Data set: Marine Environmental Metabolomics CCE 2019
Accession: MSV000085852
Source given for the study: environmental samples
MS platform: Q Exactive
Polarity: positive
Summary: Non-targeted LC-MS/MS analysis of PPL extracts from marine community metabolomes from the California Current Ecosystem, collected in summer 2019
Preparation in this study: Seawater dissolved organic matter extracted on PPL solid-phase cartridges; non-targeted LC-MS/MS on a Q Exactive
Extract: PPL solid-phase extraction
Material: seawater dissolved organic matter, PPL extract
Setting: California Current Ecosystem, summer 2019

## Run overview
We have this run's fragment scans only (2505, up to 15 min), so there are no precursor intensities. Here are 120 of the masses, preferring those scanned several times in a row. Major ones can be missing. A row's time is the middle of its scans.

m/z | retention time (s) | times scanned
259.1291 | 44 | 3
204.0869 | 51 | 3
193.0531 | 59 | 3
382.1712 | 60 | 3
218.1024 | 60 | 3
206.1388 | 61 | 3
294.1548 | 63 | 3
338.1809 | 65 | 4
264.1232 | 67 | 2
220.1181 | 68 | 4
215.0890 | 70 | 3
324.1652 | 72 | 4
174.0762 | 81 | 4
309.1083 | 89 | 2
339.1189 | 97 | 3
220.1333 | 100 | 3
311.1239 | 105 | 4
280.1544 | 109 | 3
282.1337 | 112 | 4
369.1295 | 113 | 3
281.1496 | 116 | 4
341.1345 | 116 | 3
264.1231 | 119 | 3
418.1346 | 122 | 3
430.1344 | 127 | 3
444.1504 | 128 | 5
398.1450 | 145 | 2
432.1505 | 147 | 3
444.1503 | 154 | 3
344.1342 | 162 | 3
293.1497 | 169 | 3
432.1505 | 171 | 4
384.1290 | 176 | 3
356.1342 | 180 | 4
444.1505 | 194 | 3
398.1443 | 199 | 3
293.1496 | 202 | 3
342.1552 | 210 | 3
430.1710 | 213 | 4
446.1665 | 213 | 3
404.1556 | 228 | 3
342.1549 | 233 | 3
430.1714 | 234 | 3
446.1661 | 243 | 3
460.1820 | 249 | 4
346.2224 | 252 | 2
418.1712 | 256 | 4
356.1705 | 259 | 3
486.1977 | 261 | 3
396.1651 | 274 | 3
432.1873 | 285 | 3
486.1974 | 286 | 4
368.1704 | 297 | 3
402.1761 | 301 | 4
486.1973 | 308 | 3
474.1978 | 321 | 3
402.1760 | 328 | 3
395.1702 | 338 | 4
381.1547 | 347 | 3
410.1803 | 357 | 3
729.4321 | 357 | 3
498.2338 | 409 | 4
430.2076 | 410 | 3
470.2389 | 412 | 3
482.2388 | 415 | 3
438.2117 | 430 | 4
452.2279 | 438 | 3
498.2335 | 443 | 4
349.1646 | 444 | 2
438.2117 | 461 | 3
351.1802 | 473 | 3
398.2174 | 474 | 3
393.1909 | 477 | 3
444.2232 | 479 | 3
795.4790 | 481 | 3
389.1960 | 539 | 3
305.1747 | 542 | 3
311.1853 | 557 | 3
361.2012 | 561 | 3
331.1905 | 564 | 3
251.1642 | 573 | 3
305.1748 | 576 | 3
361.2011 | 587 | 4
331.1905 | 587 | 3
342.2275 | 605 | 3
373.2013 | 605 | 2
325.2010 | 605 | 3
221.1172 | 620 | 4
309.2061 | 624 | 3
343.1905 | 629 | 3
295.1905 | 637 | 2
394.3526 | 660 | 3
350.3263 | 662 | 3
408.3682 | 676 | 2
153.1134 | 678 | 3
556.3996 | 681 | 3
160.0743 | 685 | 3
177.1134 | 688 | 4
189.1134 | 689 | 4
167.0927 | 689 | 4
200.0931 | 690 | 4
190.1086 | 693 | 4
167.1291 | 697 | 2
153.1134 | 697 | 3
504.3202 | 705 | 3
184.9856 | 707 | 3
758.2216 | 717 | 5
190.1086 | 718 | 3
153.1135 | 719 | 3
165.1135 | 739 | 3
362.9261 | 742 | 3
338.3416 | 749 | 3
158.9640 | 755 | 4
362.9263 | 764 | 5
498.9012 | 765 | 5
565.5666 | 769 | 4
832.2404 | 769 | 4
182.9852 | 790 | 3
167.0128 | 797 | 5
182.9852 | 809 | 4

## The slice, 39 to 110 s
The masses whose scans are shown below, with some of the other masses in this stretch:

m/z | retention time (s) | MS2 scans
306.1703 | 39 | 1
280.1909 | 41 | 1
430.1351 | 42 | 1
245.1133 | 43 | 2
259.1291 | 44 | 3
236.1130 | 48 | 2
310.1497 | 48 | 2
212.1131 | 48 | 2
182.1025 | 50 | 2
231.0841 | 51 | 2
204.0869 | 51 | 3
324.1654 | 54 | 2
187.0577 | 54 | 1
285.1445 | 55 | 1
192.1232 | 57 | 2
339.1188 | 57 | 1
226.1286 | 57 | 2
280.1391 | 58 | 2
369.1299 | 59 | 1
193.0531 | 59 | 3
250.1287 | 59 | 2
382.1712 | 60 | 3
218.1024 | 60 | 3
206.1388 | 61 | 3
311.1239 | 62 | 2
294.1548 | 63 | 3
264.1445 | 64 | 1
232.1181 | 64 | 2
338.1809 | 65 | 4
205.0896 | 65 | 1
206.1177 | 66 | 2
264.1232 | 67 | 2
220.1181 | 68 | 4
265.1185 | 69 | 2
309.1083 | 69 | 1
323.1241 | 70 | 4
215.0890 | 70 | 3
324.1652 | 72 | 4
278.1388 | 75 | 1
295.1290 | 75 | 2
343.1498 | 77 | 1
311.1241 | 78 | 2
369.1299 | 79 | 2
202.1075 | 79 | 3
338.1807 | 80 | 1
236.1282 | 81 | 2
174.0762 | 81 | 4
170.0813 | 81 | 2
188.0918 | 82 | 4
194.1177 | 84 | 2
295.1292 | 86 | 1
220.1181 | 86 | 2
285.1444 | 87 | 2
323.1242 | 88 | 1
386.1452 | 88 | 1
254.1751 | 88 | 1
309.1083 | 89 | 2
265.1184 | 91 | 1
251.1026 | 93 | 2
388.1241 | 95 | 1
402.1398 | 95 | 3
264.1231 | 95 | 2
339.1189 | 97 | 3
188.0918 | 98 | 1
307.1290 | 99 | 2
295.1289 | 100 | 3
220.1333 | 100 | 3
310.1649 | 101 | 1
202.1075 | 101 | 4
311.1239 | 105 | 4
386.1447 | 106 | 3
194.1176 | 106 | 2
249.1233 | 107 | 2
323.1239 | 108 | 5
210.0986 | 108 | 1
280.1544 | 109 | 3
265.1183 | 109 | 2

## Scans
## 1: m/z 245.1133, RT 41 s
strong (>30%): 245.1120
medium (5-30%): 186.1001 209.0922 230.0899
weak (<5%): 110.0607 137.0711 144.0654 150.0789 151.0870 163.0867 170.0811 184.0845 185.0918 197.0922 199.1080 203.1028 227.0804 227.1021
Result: Level 2: palythine | C10H16N2O5 | [M+H]+ | COC1C(=N)CC(O)(CO)CC1=NCC(=O)O.
Fragment ions:
- 110.0607 = C6H8NO+ (C4H9NO4 lost)
- 137.0711 = C7H9N2O+ (C3H8O4 lost)
- 151.0870 = C8H11N2O+ (C2H6O4 lost)
- 163.0867 = C9H11N2O+
- 170.0811 = C8H12NO3+ (C2H5NO2 lost)
- 185.0918 = C8H13N2O3+ (*N=C1CC(O)(CO)CC(=N)C1OC)
- 197.0922 = C9H13N2O3+ (CH4O2 lost)
- 199.1080 = C9H15N2O3+ (CH2O2 lost)
- 209.0922 = C10H13N2O3+ (2 H2O lost)
- 230.0899 = C9H14N2O5+•
- 245.1120 = precursor

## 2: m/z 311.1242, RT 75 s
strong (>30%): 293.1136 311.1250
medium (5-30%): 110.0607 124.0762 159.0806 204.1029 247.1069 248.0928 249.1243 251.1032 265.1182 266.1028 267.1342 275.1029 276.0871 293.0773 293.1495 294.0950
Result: The ion is C14H19N2O6+.
Fragment ions:
- 110.0607 = C6H8NO+
- 124.0762 = C7H10NO+ (C7H9NO5 lost)
- 159.0806 = C11H11O+ (C3H8N2O5 lost)
- 204.1029 = C12H14NO2+ (C2H5NO4 lost)
- 248.0928 = C13H14NO4+ (CH5NO2 lost)
- 249.1243 = C13H17N2O3+ (CH2O3 lost)
- 251.1032 = C12H15N2O4+ (C2H4O2 lost)
- 265.1182 = C13H17N2O4+ (CH2O2 lost)
- 266.1028 = C13H16NO5+ (CH3NO lost)
- 267.1342 = C13H19N2O4+ (CO2 lost)
- 275.1029 = C14H15N2O4+ (2 H2O lost)
- 276.0871 = C14H14NO5+ (H2O + NH3 lost)
- 293.1136 = C14H17N2O5+ (H2O lost)
- 311.1250 = precursor

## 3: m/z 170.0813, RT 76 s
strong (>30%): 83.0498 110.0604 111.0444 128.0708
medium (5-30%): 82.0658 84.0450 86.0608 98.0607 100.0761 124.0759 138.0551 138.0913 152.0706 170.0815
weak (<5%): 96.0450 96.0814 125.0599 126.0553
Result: The ion is C8H12NO3+. Possibly formed in the source.
Fragment ions:
- 82.0658 = C5H8N+ (C3H4O3 lost)
- 83.0498 = C5H7O+ (C3H5NO2 lost)
- 84.0450 = C4H6NO+ (C4H6O2 lost)
- 86.0608 = C4H8NO+ (C4H4O2 lost)
- 96.0450 = C5H6NO+ (C3H6O2 lost)
- 98.0607 = C5H8NO+ (C3H4O2 lost)
- 100.0761 = C5H10NO+ (C3H2O2 lost)
- 110.0604 = C6H8NO+ (C2H4O2 lost)
- 111.0444 = C6H7O2+ (C2H5NO lost)
- 124.0759 = C7H10NO+ (CH2O2 lost)
- 125.0599 = C7H9O2+ (CH3NO lost)
- 128.0708 = C6H10NO2+ (C2H2O lost)
- 138.0551 = C7H8NO2+ (CH4O lost)
- 152.0706 = C8H10NO2+ (H2O lost)
- 170.0815 = precursor

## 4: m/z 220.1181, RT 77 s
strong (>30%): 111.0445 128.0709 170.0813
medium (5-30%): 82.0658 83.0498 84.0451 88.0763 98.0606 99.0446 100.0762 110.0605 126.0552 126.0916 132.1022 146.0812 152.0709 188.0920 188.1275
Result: C9H18NO5+; most likely C9H17NO5 as [M+H]+. No structure assigned.
Fragment ions:
- 82.0658 = C5H8N+ (C4H10O5 lost)
- 83.0498 = C5H7O+ (C4H11NO4 lost)
- 84.0451 = C4H6NO+ (C5H12O4 lost)
- 88.0763 = C4H10NO+ (C5H8O4 lost)
- 98.0606 = C5H8NO+ (C4H10O4 lost)
- 99.0446 = C5H7O2+ (C4H11NO3 lost)
- 100.0762 = C5H10NO+ (C4H8O4 lost)
- 110.0605 = C6H8NO+
- 111.0445 = C6H7O2+
- 126.0552 = C6H8NO2+
- 126.0916 = C7H12NO+ (C2H6O4 lost)
- 128.0709 = C6H10NO2+ (C3H8O3 lost)
- 132.1022 = C6H14NO2+ (C3H4O3 lost)
- 146.0812 = C6H12NO3+ (C3H6O2 lost)
- 152.0709 = C8H10NO2+
- 170.0813 = C8H12NO3+
- 188.0920 = C8H14NO4+ (CH4O lost)

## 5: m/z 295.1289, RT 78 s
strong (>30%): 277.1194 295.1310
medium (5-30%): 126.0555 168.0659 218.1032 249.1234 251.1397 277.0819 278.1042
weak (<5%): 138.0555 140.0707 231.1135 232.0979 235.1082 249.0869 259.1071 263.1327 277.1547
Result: The ion is C14H19N2O5+.
Fragment ions:
- 126.0555 = C6H8NO2+ (C8H11NO3 lost)
- 138.0555 = C7H8NO2+ (C7H11NO3 lost)
- 140.0707 = C7H10NO2+ (C7H9NO3 lost)
- 168.0659 = C8H10NO3+ (C6H9NO2 lost)
- 218.1032 = C9H16NO5+ (C5H3N lost)
- 231.1135 = C13H15N2O2+ (CH2O2 + H2O lost)
- 232.0979 = C13H14NO3+ (CH5NO2 lost)
- 235.1082 = C12H15N2O3+ (C2H4O2 lost)
- 249.0869 = C12H13N2O4+ (C2H6O lost)
- 249.1234 = C13H17N2O3+ (CH2O2 lost)
- 251.1397 = C13H19N2O3+ (CO2 lost)
- 277.1194 = C14H17N2O4+ (H2O lost)
- 278.1042 = C14H16NO5+ (NH3 lost)
- 295.1310 = precursor

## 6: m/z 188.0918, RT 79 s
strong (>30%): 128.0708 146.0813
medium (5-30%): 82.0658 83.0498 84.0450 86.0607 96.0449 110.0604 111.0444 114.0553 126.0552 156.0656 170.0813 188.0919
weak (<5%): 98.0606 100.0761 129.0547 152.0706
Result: The ion is C8H14NO4+. Possibly formed in the source.
Fragment ions:
- 82.0658 = C5H8N+ (C3H6O4 lost)
- 83.0498 = C5H7O+ (C3H7NO3 lost)
- 84.0450 = C4H6NO+ (C4H8O3 lost)
- 86.0607 = C4H8NO+ (C4H6O3 lost)
- 96.0449 = C5H6NO+ (C3H8O3 lost)
- 98.0606 = C5H8NO+ (C3H6O3 lost)
- 110.0604 = C6H8NO+ (C2H6O3 lost)
- 111.0444 = C6H7O2+ (C2H7NO2 lost)
- 114.0553 = C5H8NO2+ (C3H6O2 lost)
- 126.0552 = C6H8NO2+ (C2H6O2 lost)
- 128.0708 = C6H10NO2+ (C2H4O2 lost)
- 129.0547 = C6H9O3+ (C2H5NO lost)
- 146.0813 = C6H12NO3+ (C2H2O lost)
- 156.0656 = C7H10NO3+ (CH4O lost)
- 170.0813 = C8H12NO3+ (H2O lost)
- 188.0919 = precursor

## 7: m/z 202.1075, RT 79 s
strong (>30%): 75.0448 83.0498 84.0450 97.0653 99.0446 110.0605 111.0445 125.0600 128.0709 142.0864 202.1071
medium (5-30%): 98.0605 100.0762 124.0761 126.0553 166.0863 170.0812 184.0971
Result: The ion is C9H16NO4+.
Fragment ions:
- 75.0448 = C3H7O2+ (C6H9NO2 lost)
- 83.0498 = C5H7O+ (C4H9NO3 lost)
- 84.0450 = C4H6NO+ (C5H10O3 lost)
- 97.0653 = C6H9O+ (C3H7NO3 lost)
- 98.0605 = C5H8NO+ (C4H8O3 lost)
- 99.0446 = C5H7O2+ (C4H9NO2 lost)
- 100.0762 = C5H10NO+ (C4H6O3 lost)
- 110.0605 = C6H8NO+ (C3H8O3 lost)
- 111.0445 = C6H7O2+ (C3H9NO2 lost)
- 124.0761 = C7H10NO+ (C2H6O3 lost)
- 125.0600 = C7H9O2+ (C2H7NO2 lost)
- 126.0553 = C6H8NO2+ (C3H8O2 lost)
- 128.0709 = C6H10NO2+ (C3H6O2 lost)
- 142.0864 = C7H12NO2+ (C2H4O2 lost)
- 166.0863 = C9H12NO2+ (2 H2O lost)
- 170.0812 = C8H12NO3+ (CH4O lost)
- 184.0971 = C9H14NO3+ (H2O lost)
- 202.1071 = precursor

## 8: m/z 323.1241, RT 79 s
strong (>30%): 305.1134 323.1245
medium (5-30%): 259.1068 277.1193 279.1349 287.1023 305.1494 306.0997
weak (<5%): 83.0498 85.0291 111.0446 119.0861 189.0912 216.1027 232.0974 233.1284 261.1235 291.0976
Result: The ion is C15H19N2O6+.
Fragment ions:
- 83.0498 = C5H7O+
- 85.0291 = C4H5O2+
- 111.0446 = C6H7O2+
- 119.0861 = C9H11+
- 189.0912 = C12H13O2+ (C3H6N2O4 lost)
- 216.1027 = C13H14NO2+ (C2H5NO4 lost)
- 232.0974 = C13H14NO3+ (C2H5NO3 lost)
- 233.1284 = C13H17N2O2+ (C2H2O4 lost)
- 259.1068 = C11H17NO6+•
- 261.1235 = C14H17N2O3+ (CH2O3 lost)
- 277.1193 = C14H17N2O4+ (CH2O2 lost)
- 279.1349 = C14H19N2O4+ (CO2 lost)
- 291.0976 = C14H15N2O5+ (CH4O lost)
- 305.1134 = C15H17N2O5+ (H2O lost)
- 323.1245 = precursor

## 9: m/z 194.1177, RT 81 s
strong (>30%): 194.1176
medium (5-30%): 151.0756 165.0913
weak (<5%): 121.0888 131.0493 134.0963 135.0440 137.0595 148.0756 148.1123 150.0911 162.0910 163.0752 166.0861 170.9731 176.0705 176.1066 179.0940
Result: C11H16NO2+; most likely C11H15NO2 as [M+H]+. No structure assigned.
Fragment ions:
- 131.0493 = C9H7O+
- 134.0963 = C9H12N+ (C2H4O2 lost)
- 135.0440 = C8H7O2+ (C3H9N lost)
- 137.0595 = C8H9O2+ (C3H7N lost)
- 148.0756 = C9H10NO+ (C2H6O lost)
- 148.1123 = C10H14N+ (CH2O2 lost)
- 150.0911 = C9H12NO+ (C2H4O lost)
- 151.0756 = C9H11O2+ (C2H5N lost)
- 162.0910 = C10H12NO+ (CH4O lost)
- 163.0752 = C10H11O2+ (CH5N lost)
- 165.0913 = C10H13O2+ (CH3N lost)
- 166.0861 = C9H12NO2+ (C2H4 lost)
- 194.1176 = precursor
Candidates for C11H15NO2 [M+H]+, with the chance of each:
- 7-methoxy-2-methyl-3,4-dihydro-1H-isoquinolin-6-ol, COc1cc2c(cc1O)CCN(C)C2: 22%
- Corypalline, COc1cc2c(cc1O)CN(C)CC2: 15%
- 5-methoxy-2-methyl-3,4-dihydro-1H-isoquinolin-7-ol, COc1cc(O)cc2c1CCN(C)C2: 6%
- n-methylsalsolinol, CC1c2cc(O)c(O)cc2CCN1C: 4%
- something else: 53%

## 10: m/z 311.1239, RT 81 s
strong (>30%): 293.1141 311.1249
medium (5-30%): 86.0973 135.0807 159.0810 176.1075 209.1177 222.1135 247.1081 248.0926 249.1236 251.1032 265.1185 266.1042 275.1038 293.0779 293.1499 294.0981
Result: C14H19N2O6+; most likely C14H18N2O6 as [M+H]+. No structure assigned.
Fragment ions:
- 86.0973 = C5H12N+
- 135.0807 = C9H11O+ (C5H8N2O5 lost)
- 159.0810 = C11H11O+ (C3H8N2O5 lost)
- 176.1075 = C11H14NO+ (C3H5NO5 lost)
- 209.1177 = C12H17O3+ (C2H2N2O3 lost)
- 222.1135 = C12H16NO3+ (C2H3NO3 lost)
- 247.1081 = C13H15N2O3+ (CH2O2 + H2O lost)
- 248.0926 = C13H14NO4+ (CH5NO2 lost)
- 249.1236 = C13H17N2O3+ (CH2O3 lost)
- 251.1032 = C12H15N2O4+ (C2H4O2 lost)
- 265.1185 = C13H17N2O4+ (CH2O2 lost)
- 266.1042 = C13H16NO5+ (CH3NO lost)
- 275.1038 = C14H15N2O4+ (2 H2O lost)
- 293.1141 = C14H17N2O5+ (H2O lost)
- 294.0981 = C14H16NO6+ (NH3 lost)
- 311.1249 = precursor

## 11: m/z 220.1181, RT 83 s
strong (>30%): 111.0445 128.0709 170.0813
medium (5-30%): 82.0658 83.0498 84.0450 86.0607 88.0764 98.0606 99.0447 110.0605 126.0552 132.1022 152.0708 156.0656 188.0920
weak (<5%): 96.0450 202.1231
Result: C9H18NO5+; most likely C9H17NO5 as [M+H]+. No structure assigned. Class: Organooxygen compounds.
Fragment ions:
- 82.0658 = C5H8N+ (C4H10O5 lost)
- 83.0498 = C5H7O+ (C4H11NO4 lost)
- 84.0450 = C4H6NO+ (C5H12O4 lost)
- 86.0607 = C4H8NO+ (C5H10O4 lost)
- 88.0764 = C4H10NO+ (C5H8O4 lost)
- 96.0450 = C5H6NO+
- 98.0606 = C5H8NO+ (C4H10O4 lost)
- 99.0447 = C5H7O2+ (C4H11NO3 lost)
- 110.0605 = C6H8NO+
- 111.0445 = C6H7O2+
- 126.0552 = C6H8NO2+
- 128.0709 = C6H10NO2+ (C3H8O3 lost)
- 132.1022 = C6H14NO2+ (C3H4O3 lost)
- 152.0708 = C8H10NO2+
- 156.0656 = C7H10NO3+
- 170.0813 = C8H12NO3+
- 188.0920 = C8H14NO4+ (CH4O lost)

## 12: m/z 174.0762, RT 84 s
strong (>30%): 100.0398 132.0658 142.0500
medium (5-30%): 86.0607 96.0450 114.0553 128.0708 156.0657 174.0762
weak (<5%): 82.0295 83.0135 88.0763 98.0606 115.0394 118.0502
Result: C7H12NO4+; most likely C7H11NO4 as [M+H]+. No structure assigned.
Fragment ions:
- 86.0607 = C4H8NO+ (C3H4O3 lost)
- 88.0763 = C4H10NO+ (C3H2O3 lost)
- 96.0450 = C5H6NO+ (C2H6O3 lost)
- 100.0398 = C4H6NO2+ (C3H6O2 lost)
- 114.0553 = C5H8NO2+ (C2H4O2 lost)
- 118.0502 = C4H8NO3+ (C3H4O lost)
- 128.0708 = C6H10NO2+ (CH2O2 lost)
- 132.0658 = C5H10NO3+ (C2H2O lost)
- 142.0500 = C6H8NO3+ (CH4O lost)
- 156.0657 = C7H10NO3+ (H2O lost)
- 174.0762 = precursor

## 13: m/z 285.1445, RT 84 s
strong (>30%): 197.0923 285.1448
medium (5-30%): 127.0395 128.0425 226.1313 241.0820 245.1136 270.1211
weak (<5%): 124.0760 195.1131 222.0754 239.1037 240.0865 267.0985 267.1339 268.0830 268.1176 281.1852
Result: C13H21N2O5+; most likely C13H20N2O5 as [M+H]+. No structure assigned.
Fragment ions:
- 124.0760 = C7H10NO+ (C6H11NO4 lost)
- 127.0395 = C6H7O3+ (C7H14N2O2 lost)
- 195.1131 = C10H15N2O2+ (C3H6O3 lost)
- 197.0923 = C9H13N2O3+ (C4H8O2 lost)
- 226.1313 = C11H18N2O3+•
- 239.1037 = C11H15N2O4+ (C2H6O lost)
- 241.0820 = C10H13N2O5+ (C3H8 lost)
- 245.1136 = C10H17N2O5+ (C3H4 lost)
- 267.1339 = C13H19N2O4+ (H2O lost)
- 270.1211 = C12H18N2O5+•
- 285.1448 = precursor
Candidates for C13H20N2O5 [M+H]+, with the chance of each:
- Palythene, CC=CNC1=C(OC)C(=NCC(=O)O)CC(O)(CO)C1: 30%
- something else: 70%

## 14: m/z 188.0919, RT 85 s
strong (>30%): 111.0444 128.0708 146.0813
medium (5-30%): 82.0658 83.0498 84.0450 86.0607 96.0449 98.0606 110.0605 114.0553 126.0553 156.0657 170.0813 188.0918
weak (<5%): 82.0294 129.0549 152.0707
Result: The ion is C8H14NO4+. Possibly formed in the source.
Fragment ions:
- 82.0658 = C5H8N+ (C3H6O4 lost)
- 83.0498 = C5H7O+ (C3H7NO3 lost)
- 84.0450 = C4H6NO+ (C4H8O3 lost)
- 86.0607 = C4H8NO+ (C4H6O3 lost)
- 96.0449 = C5H6NO+ (C3H8O3 lost)
- 98.0606 = C5H8NO+ (C3H6O3 lost)
- 110.0605 = C6H8NO+ (C2H6O3 lost)
- 111.0444 = C6H7O2+ (C2H7NO2 lost)
- 114.0553 = C5H8NO2+ (C3H6O2 lost)
- 126.0553 = C6H8NO2+ (C2H6O2 lost)
- 128.0708 = C6H10NO2+ (C2H4O2 lost)
- 146.0813 = C6H12NO3+ (C2H2O lost)
- 152.0707 = C8H10NO2+ (2 H2O lost)
- 156.0657 = C7H10NO3+ (CH4O lost)
- 170.0813 = C8H12NO3+ (H2O lost)
- 188.0918 = precursor

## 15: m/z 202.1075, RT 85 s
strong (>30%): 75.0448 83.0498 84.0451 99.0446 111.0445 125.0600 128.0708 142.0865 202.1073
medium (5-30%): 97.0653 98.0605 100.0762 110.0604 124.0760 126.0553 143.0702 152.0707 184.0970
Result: The ion is C9H16NO4+.
Fragment ions:
- 75.0448 = C3H7O2+ (C6H9NO2 lost)
- 83.0498 = C5H7O+ (C4H9NO3 lost)
- 84.0451 = C4H6NO+ (C5H10O3 lost)
- 97.0653 = C6H9O+ (C3H7NO3 lost)
- 98.0605 = C5H8NO+ (C4H8O3 lost)
- 99.0446 = C5H7O2+ (C4H9NO2 lost)
- 100.0762 = C5H10NO+ (C4H6O3 lost)
- 110.0604 = C6H8NO+ (C3H8O3 lost)
- 111.0445 = C6H7O2+ (C3H9NO2 lost)
- 124.0760 = C7H10NO+ (C2H6O3 lost)
- 125.0600 = C7H9O2+ (C2H7NO2 lost)
- 126.0553 = C6H8NO2+ (C3H8O2 lost)
- 128.0708 = C6H10NO2+ (C3H6O2 lost)
- 142.0865 = C7H12NO2+ (C2H4O2 lost)
- 143.0702 = C7H11O3+ (C2H5NO lost)
- 152.0707 = C8H10NO2+
- 184.0970 = C9H14NO3+ (H2O lost)
- 202.1073 = precursor

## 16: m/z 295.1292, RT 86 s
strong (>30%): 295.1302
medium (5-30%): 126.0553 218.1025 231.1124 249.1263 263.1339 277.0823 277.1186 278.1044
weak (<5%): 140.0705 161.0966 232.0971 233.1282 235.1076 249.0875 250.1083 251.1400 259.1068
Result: The ion is C14H19N2O5+.
Fragment ions:
- 126.0553 = C6H8NO2+ (C8H11NO3 lost)
- 140.0705 = C7H10NO2+ (C7H9NO3 lost)
- 161.0966 = C11H13O+ (C3H6N2O4 lost)
- 218.1025 = C9H16NO5+ (C5H3N lost)
- 232.0971 = C13H14NO3+ (CH5NO2 lost)
- 235.1076 = C12H15N2O3+ (C2H4O2 lost)
- 249.0875 = C12H13N2O4+ (C2H6O lost)
- 250.1083 = C13H16NO4+ (CH3NO lost)
- 251.1400 = C13H19N2O3+ (CO2 lost)
- 277.1186 = C14H17N2O4+ (H2O lost)
- 278.1044 = C14H16NO5+ (NH3 lost)
- 295.1302 = precursor

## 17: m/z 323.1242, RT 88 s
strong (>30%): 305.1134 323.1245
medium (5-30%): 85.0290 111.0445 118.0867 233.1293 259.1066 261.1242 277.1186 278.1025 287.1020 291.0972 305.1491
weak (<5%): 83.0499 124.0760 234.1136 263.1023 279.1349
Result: The ion is C15H19N2O6+.
Fragment ions:
- 83.0499 = C5H7O+
- 85.0290 = C4H5O2+
- 111.0445 = C6H7O2+
- 118.0867 = C5H12NO2+
- 124.0760 = C7H10NO+ (C8H9NO5 lost)
- 233.1293 = C13H17N2O2+ (C2H2O4 lost)
- 234.1136 = C13H16NO3+ (C2H3NO3 lost)
- 259.1066 = C11H17NO6+•
- 261.1242 = C14H17N2O3+ (CH2O3 lost)
- 277.1186 = C14H17N2O4+ (CH2O2 lost)
- 278.1025 = C14H16NO5+ (CH3NO lost)
- 279.1349 = C14H19N2O4+ (CO2 lost)
- 305.1134 = C15H17N2O5+ (H2O lost)
- 323.1245 = precursor

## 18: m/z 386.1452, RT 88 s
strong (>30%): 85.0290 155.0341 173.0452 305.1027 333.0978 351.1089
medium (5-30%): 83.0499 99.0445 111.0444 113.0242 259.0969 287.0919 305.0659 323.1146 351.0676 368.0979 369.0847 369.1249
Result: C17H24NO9+; most likely C17H20O9 as [M+NH4]+. No structure assigned.
Fragment ions:
- 83.0499 = C5H7O+
- 85.0290 = C4H5O2+
- 99.0445 = C5H7O2+
- 111.0444 = C6H7O2+
- 113.0242 = C5H5O3+
- 155.0341 = C7H7O4+
- 173.0452 = C7H9O5+
- 259.0969 = C15H15O4+
- 287.0919 = C16H15O5+
- 305.0659 = C15H13O7+
- 305.1027 = C16H17O6+
- 323.1146 = C16H19O7+ (CH5NO2 lost)
- 333.0978 = C17H17O7+ (2 H2O + NH3 lost)
- 351.1089 = C17H19O8+ (H2O + NH3 lost)

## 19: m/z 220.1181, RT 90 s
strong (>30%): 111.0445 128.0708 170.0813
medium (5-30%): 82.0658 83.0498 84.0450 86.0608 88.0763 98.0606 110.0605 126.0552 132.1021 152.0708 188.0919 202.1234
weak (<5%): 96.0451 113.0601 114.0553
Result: C9H18NO5+; most likely C9H17NO5 as [M+H]+. No structure assigned.
Fragment ions:
- 82.0658 = C5H8N+ (C4H10O5 lost)
- 83.0498 = C5H7O+ (C4H11NO4 lost)
- 84.0450 = C4H6NO+ (C5H12O4 lost)
- 86.0608 = C4H8NO+ (C5H10O4 lost)
- 88.0763 = C4H10NO+ (C5H8O4 lost)
- 98.0606 = C5H8NO+ (C4H10O4 lost)
- 110.0605 = C6H8NO+
- 111.0445 = C6H7O2+
- 126.0552 = C6H8NO2+
- 128.0708 = C6H10NO2+ (C3H8O3 lost)
- 132.1021 = C6H14NO2+ (C3H4O3 lost)
- 152.0708 = C8H10NO2+
- 170.0813 = C8H12NO3+
- 188.0919 = C8H14NO4+ (CH4O lost)

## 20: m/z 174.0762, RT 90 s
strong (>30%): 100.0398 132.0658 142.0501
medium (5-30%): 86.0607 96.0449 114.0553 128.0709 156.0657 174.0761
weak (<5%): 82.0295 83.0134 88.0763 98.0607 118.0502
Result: C7H12NO4+; most likely C7H11NO4 as [M+H]+. No structure assigned.
Fragment ions:
- 86.0607 = C4H8NO+ (C3H4O3 lost)
- 96.0449 = C5H6NO+ (C2H6O3 lost)
- 100.0398 = C4H6NO2+ (C3H6O2 lost)
- 114.0553 = C5H8NO2+ (C2H4O2 lost)
- 128.0709 = C6H10NO2+ (CH2O2 lost)
- 132.0658 = C5H10NO3+ (C2H2O lost)
- 142.0501 = C6H8NO3+ (CH4O lost)
- 156.0657 = C7H10NO3+ (H2O lost)
- 174.0761 = precursor

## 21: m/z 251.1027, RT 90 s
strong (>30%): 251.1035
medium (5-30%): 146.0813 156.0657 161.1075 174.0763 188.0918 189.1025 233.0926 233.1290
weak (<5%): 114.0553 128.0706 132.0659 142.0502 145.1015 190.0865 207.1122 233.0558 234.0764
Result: The ion is C12H15N2O4+.
Fragment ions:
- 114.0553 = C5H8NO2+ (C7H7NO2 lost)
- 128.0706 = C6H10NO2+ (C6H5NO2 lost)
- 132.0659 = C5H10NO3+ (C7H5NO lost)
- 142.0502 = C6H8NO3+ (C6H7NO lost)
- 145.1015 = C11H13+ (CH2N2O4 lost)
- 146.0813 = C6H12NO3+ (C6H3NO lost)
- 156.0657 = C7H10NO3+ (C5H5NO lost)
- 161.1075 = C10H13N2+ (C2H2O4 lost)
- 174.0763 = C7H12NO4+ (C5H3N lost)
- 189.1025 = C11H13N2O+ (CH2O3 lost)
- 190.0865 = C11H12NO2+ (CH3NO2 lost)
- 233.0926 = C12H13N2O3+ (H2O lost)
- 234.0764 = C12H12NO4+ (NH3 lost)
- 251.1035 = precursor

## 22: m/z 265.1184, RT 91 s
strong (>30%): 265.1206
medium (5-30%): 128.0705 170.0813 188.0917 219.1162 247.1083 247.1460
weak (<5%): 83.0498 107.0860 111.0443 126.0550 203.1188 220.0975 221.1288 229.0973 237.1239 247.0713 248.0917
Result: C13H17N2O4+; most likely C13H16N2O4 as [M+H]+. No structure assigned.
Fragment ions:
- 83.0498 = C5H7O+ (C8H10N2O3 lost)
- 107.0860 = C8H11+ (C5H6N2O4 lost)
- 111.0443 = C6H7O2+ (C7H10N2O2 lost)
- 126.0550 = C6H8NO2+ (C7H9NO2 lost)
- 128.0705 = C6H10NO2+ (C7H7NO2 lost)
- 170.0813 = C8H12NO3+ (C5H5NO lost)
- 188.0917 = C8H14NO4+ (C5H3N lost)
- 203.1188 = C12H15N2O+ (CH2O3 lost)
- 220.0975 = C12H14NO3+ (CH3NO lost)
- 221.1288 = C12H17N2O2+ (CO2 lost)
- 229.0973 = C13H13N2O2+ (2 H2O lost)
- 237.1239 = C12H17N2O3+ (CO lost)
- 247.1083 = C13H15N2O3+ (H2O lost)
- 248.0917 = C13H14NO4+ (NH3 lost)
- 265.1206 = precursor

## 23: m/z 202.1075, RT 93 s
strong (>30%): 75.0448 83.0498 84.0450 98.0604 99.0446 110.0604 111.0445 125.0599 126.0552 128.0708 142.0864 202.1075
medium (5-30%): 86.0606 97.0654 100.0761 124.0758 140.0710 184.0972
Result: The ion is C9H16NO4+.
Fragment ions:
- 75.0448 = C3H7O2+ (C6H9NO2 lost)
- 83.0498 = C5H7O+ (C4H9NO3 lost)
- 84.0450 = C4H6NO+ (C5H10O3 lost)
- 86.0606 = C4H8NO+ (C5H8O3 lost)
- 97.0654 = C6H9O+ (C3H7NO3 lost)
- 98.0604 = C5H8NO+ (C4H8O3 lost)
- 99.0446 = C5H7O2+ (C4H9NO2 lost)
- 100.0761 = C5H10NO+ (C4H6O3 lost)
- 110.0604 = C6H8NO+ (C3H8O3 lost)
- 111.0445 = C6H7O2+ (C3H9NO2 lost)
- 124.0758 = C7H10NO+ (C2H6O3 lost)
- 125.0599 = C7H9O2+ (C2H7NO2 lost)
- 126.0552 = C6H8NO2+ (C3H8O2 lost)
- 128.0708 = C6H10NO2+ (C3H6O2 lost)
- 140.0710 = C7H10NO2+ (C2H6O2 lost)
- 142.0864 = C7H12NO2+ (C2H4O2 lost)
- 184.0972 = C9H14NO3+ (H2O lost)
- 202.1075 = precursor

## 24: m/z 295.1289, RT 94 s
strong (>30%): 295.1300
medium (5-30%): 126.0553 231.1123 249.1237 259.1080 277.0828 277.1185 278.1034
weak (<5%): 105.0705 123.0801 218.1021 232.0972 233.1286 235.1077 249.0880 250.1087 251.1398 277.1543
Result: The ion is C14H19N2O5+.
Fragment ions:
- 105.0705 = C8H9+ (C6H10N2O5 lost)
- 123.0801 = C8H11O+ (C6H8N2O4 lost)
- 126.0553 = C6H8NO2+ (C8H11NO3 lost)
- 232.0972 = C13H14NO3+ (CH5NO2 lost)
- 233.1286 = C13H17N2O2+ (CH2O3 lost)
- 235.1077 = C12H15N2O3+ (C2H4O2 lost)
- 249.0880 = C12H13N2O4+ (C2H6O lost)
- 249.1237 = C13H17N2O3+ (CH2O2 lost)
- 250.1087 = C13H16NO4+ (CH3NO lost)
- 251.1398 = C13H19N2O3+ (CO2 lost)
- 259.1080 = C14H15N2O3+ (2 H2O lost)
- 277.1185 = C14H17N2O4+ (H2O lost)
- 278.1034 = C14H16NO5+ (NH3 lost)
- 295.1300 = precursor

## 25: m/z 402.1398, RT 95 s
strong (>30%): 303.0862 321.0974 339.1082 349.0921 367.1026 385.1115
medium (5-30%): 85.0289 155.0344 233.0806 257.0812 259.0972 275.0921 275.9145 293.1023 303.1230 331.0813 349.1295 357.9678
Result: C17H24NO10+; most likely C17H20O10 as [M+NH4]+. No structure assigned.
Fragment ions:
- 85.0289 = C4H5O2+
- 155.0344 = C7H7O4+
- 257.0812 = C15H13O4+
- 259.0972 = C15H15O4+
- 275.0921 = C15H15O5+
- 293.1023 = C15H17O6+ (C2H7NO4 lost)
- 303.0862 = C16H15O6+
- 321.0974 = C16H17O7+
- 331.0813 = C17H15O7+
- 339.1082 = C16H19O8+ (CH5NO2 lost)
- 349.0921 = C17H17O8+ (2 H2O + NH3 lost)
- 367.1026 = C17H19O9+ (H2O + NH3 lost)

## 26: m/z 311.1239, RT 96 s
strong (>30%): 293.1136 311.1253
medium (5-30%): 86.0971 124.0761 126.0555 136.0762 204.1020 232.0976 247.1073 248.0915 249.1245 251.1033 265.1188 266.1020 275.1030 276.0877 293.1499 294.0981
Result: C14H19N2O6+; most likely C14H18N2O6 as [M+H]+. No structure assigned.
Fragment ions:
- 86.0971 = C5H12N+
- 124.0761 = C7H10NO+ (C7H9NO5 lost)
- 126.0555 = C6H8NO2+ (C8H11NO4 lost)
- 136.0762 = C8H10NO+ (C6H9NO5 lost)
- 204.1020 = C12H14NO2+ (C2H5NO4 lost)
- 232.0976 = C13H14NO3+ (CH5NO3 lost)
- 249.1245 = C13H17N2O3+ (CH2O3 lost)
- 251.1033 = C12H15N2O4+ (C2H4O2 lost)
- 265.1188 = C13H17N2O4+ (CH2O2 lost)
- 275.1030 = C14H15N2O4+ (2 H2O lost)
- 276.0877 = C14H14NO5+ (H2O + NH3 lost)
- 293.1136 = C14H17N2O5+ (H2O lost)
- 294.0981 = C14H16NO6+ (NH3 lost)
- 311.1253 = precursor

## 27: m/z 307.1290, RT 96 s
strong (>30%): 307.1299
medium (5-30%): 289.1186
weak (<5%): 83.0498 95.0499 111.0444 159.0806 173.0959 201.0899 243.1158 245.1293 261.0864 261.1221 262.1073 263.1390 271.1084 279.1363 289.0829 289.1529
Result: The ion is C15H19N2O5+.
Fragment ions:
- 83.0498 = C5H7O+
- 95.0499 = C6H7O+
- 111.0444 = C6H7O2+ (C9H12N2O3 lost)
- 159.0806 = C11H11O+ (C4H8N2O4 lost)
- 245.1293 = C14H17N2O2+ (CH2O3 lost)
- 262.1073 = C14H16NO4+ (CH3NO lost)
- 263.1390 = C14H19N2O3+ (CO2 lost)
- 271.1084 = C15H15N2O3+ (2 H2O lost)
- 289.1186 = C15H17N2O4+ (H2O lost)
- 307.1299 = precursor

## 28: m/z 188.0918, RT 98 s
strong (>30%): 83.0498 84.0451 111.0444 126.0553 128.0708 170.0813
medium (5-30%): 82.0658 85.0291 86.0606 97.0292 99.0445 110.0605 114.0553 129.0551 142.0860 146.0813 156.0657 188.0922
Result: The ion is C8H14NO4+.
Fragment ions:
- 82.0658 = C5H8N+ (C3H6O4 lost)
- 83.0498 = C5H7O+ (C3H7NO3 lost)
- 84.0451 = C4H6NO+ (C4H8O3 lost)
- 85.0291 = C4H5O2+ (C4H9NO2 lost)
- 86.0606 = C4H8NO+ (C4H6O3 lost)
- 97.0292 = C5H5O2+ (C3H9NO2 lost)
- 99.0445 = C5H7O2+ (C3H7NO2 lost)
- 110.0605 = C6H8NO+ (C2H6O3 lost)
- 111.0444 = C6H7O2+ (C2H7NO2 lost)
- 114.0553 = C5H8NO2+ (C3H6O2 lost)
- 126.0553 = C6H8NO2+ (C2H6O2 lost)
- 128.0708 = C6H10NO2+ (C2H4O2 lost)
- 129.0551 = C6H9O3+ (C2H5NO lost)
- 142.0860 = C7H12NO2+ (CH2O2 lost)
- 146.0813 = C6H12NO3+ (C2H2O lost)
- 156.0657 = C7H10NO3+ (CH4O lost)
- 170.0813 = C8H12NO3+ (H2O lost)
- 188.0922 = precursor

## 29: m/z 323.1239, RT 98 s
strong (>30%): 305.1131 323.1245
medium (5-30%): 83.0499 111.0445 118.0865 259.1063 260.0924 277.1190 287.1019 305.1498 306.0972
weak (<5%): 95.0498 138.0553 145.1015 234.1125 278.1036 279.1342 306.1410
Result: The ion is C15H19N2O6+.
Fragment ions:
- 83.0499 = C5H7O+
- 95.0498 = C6H7O+
- 111.0445 = C6H7O2+
- 118.0865 = C5H12NO2+
- 138.0553 = C7H8NO2+ (C8H11NO4 lost)
- 145.1015 = C11H13+ (C4H6N2O6 lost)
- 234.1125 = C13H16NO3+ (C2H3NO3 lost)
- 259.1063 = C11H17NO6+•
- 260.0924 = C14H14NO4+ (CH5NO2 lost)
- 277.1190 = C14H17N2O4+ (CH2O2 lost)
- 278.1036 = C14H16NO5+ (CH3NO lost)
- 279.1342 = C14H19N2O4+ (CO2 lost)
- 305.1131 = C15H17N2O5+ (H2O lost)
- 306.0972 = C15H16NO6+ (NH3 lost)
- 323.1245 = precursor

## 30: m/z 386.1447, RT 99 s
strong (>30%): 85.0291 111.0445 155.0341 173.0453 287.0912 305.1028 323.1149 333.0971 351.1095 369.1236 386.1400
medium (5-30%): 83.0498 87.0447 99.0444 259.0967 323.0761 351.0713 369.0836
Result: C17H24NO9+; most likely C17H20O9 as [M+NH4]+. No structure assigned.
Fragment ions:
- 83.0498 = C5H7O+
- 85.0291 = C4H5O2+
- 87.0447 = C4H7O2+
- 99.0444 = C5H7O2+
- 111.0445 = C6H7O2+
- 155.0341 = C7H7O4+
- 173.0453 = C7H9O5+
- 259.0967 = C15H15O4+
- 287.0912 = C16H15O5+
- 305.1028 = C16H17O6+
- 323.0761 = C15H15O8+
- 323.1149 = C16H19O7+ (CH5NO2 lost)
- 333.0971 = C17H17O7+ (2 H2O + NH3 lost)
- 351.1095 = C17H19O8+ (H2O + NH3 lost)

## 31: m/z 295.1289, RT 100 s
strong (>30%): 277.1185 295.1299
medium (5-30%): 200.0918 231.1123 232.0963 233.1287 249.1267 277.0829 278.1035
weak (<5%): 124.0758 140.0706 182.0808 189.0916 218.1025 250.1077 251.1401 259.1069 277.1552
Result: The ion is C14H19N2O5+.
Fragment ions:
- 124.0758 = C7H10NO+ (C7H9NO4 lost)
- 140.0706 = C7H10NO2+ (C7H9NO3 lost)
- 189.0916 = C12H13O2+ (C2H6N2O3 lost)
- 200.0918 = C9H14NO4+ (C5H5NO lost)
- 218.1025 = C9H16NO5+ (C5H3N lost)
- 233.1287 = C13H17N2O2+ (CH2O3 lost)
- 250.1077 = C13H16NO4+ (CH3NO lost)
- 251.1401 = C13H19N2O3+ (CO2 lost)
- 277.1185 = C14H17N2O4+ (H2O lost)
- 278.1035 = C14H16NO5+ (NH3 lost)
- 295.1299 = precursor

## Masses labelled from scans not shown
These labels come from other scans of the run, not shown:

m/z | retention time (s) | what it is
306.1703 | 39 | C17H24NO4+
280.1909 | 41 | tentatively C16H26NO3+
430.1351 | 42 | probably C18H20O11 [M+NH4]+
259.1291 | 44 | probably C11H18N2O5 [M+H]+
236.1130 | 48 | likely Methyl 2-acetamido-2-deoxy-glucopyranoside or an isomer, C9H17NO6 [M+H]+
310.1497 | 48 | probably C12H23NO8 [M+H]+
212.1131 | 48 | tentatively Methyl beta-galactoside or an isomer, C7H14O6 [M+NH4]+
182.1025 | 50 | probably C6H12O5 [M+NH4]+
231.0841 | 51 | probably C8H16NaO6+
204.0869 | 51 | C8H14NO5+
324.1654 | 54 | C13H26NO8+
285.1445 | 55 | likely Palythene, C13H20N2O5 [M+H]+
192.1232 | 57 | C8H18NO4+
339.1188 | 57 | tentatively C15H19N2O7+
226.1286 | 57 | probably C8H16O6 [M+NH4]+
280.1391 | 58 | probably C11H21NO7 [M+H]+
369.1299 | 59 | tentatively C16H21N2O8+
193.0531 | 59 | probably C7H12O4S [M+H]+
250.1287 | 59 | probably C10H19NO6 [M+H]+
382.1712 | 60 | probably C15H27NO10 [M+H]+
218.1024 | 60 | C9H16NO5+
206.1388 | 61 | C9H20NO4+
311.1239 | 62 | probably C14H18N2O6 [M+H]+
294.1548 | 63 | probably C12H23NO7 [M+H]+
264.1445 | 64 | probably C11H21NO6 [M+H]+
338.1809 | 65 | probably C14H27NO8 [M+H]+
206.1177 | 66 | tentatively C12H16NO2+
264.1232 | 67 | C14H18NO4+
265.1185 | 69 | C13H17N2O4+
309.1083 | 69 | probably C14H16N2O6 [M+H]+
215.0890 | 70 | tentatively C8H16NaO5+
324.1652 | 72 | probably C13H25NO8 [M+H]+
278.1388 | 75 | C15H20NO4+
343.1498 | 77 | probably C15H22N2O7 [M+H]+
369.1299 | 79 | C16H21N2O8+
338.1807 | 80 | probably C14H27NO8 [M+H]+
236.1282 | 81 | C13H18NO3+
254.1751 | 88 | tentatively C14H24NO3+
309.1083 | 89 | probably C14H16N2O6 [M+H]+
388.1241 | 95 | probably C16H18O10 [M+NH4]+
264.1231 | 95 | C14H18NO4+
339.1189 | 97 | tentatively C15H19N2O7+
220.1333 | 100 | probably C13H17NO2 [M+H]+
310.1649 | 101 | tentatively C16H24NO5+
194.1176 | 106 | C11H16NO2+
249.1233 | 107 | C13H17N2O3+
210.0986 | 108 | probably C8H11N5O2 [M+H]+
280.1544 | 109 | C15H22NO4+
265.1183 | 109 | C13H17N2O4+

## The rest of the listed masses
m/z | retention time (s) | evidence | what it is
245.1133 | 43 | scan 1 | putatively palythine, C10H16N2O5 [M+H]+
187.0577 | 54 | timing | probably [M+Na]+ of the molecule that gives 182.1025 (C6H12O5)
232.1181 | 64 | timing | probably [M+H-H2O]+ of the molecule that gives 250.1287 (C10H19NO6)
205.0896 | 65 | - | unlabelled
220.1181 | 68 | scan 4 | probably C9H17NO5 [M+H]+
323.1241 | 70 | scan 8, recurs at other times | C15H19N2O6+ (perhaps background, or a peak's tail)
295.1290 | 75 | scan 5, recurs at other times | C14H19N2O5+ (perhaps background, or a peak's tail)
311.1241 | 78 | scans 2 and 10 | probably C14H18N2O6 [M+H]+
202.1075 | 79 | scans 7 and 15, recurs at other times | C9H16NO4+ (perhaps background, or a peak's tail)
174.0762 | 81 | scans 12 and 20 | probably C7H11NO4 [M+H]+
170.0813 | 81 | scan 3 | C8H12NO3+
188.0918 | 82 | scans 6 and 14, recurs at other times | C8H14NO4+ (perhaps background, or a peak's tail)
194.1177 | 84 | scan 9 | probably C11H15NO2 [M+H]+
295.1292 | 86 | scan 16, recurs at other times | C14H19N2O5+ (perhaps background, or a peak's tail)
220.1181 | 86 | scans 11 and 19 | probably C9H17NO5 [M+H]+
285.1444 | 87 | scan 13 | probably C13H20N2O5 [M+H]+
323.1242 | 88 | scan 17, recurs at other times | C15H19N2O6+ (perhaps background, or a peak's tail)
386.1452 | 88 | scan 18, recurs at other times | probably C17H20O9 [M+NH4]+ (perhaps background, or a peak's tail)
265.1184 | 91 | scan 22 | probably C13H16N2O4 [M+H]+
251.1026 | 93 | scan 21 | C12H15N2O4+
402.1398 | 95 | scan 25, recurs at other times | probably C17H20O10 [M+NH4]+ (perhaps background, or a peak's tail)
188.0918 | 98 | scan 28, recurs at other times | C8H14NO4+ (perhaps background, or a peak's tail)
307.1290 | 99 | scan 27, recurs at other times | C15H19N2O5+ (perhaps background, or a peak's tail)
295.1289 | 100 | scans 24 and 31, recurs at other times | C14H19N2O5+ (perhaps background, or a peak's tail)
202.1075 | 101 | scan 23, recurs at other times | C9H16NO4+ (perhaps background, or a peak's tail)
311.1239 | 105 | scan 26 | probably C14H18N2O6 [M+H]+
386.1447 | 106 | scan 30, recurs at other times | probably C17H20O9 [M+NH4]+ (perhaps background, or a peak's tail)
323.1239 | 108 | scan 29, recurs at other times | C15H19N2O6+ (perhaps background, or a peak's tail)

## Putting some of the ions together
- At 50 s, 2 masses probably come from one molecule, C6H12O5: 182.1025 [M+NH4]+ and 187.0577 [M+Na]+.
- At 59 s, 2 masses probably come from one molecule, C10H19NO6: 250.1287 [M+H]+ and 232.1181 [M+H-H2O]+.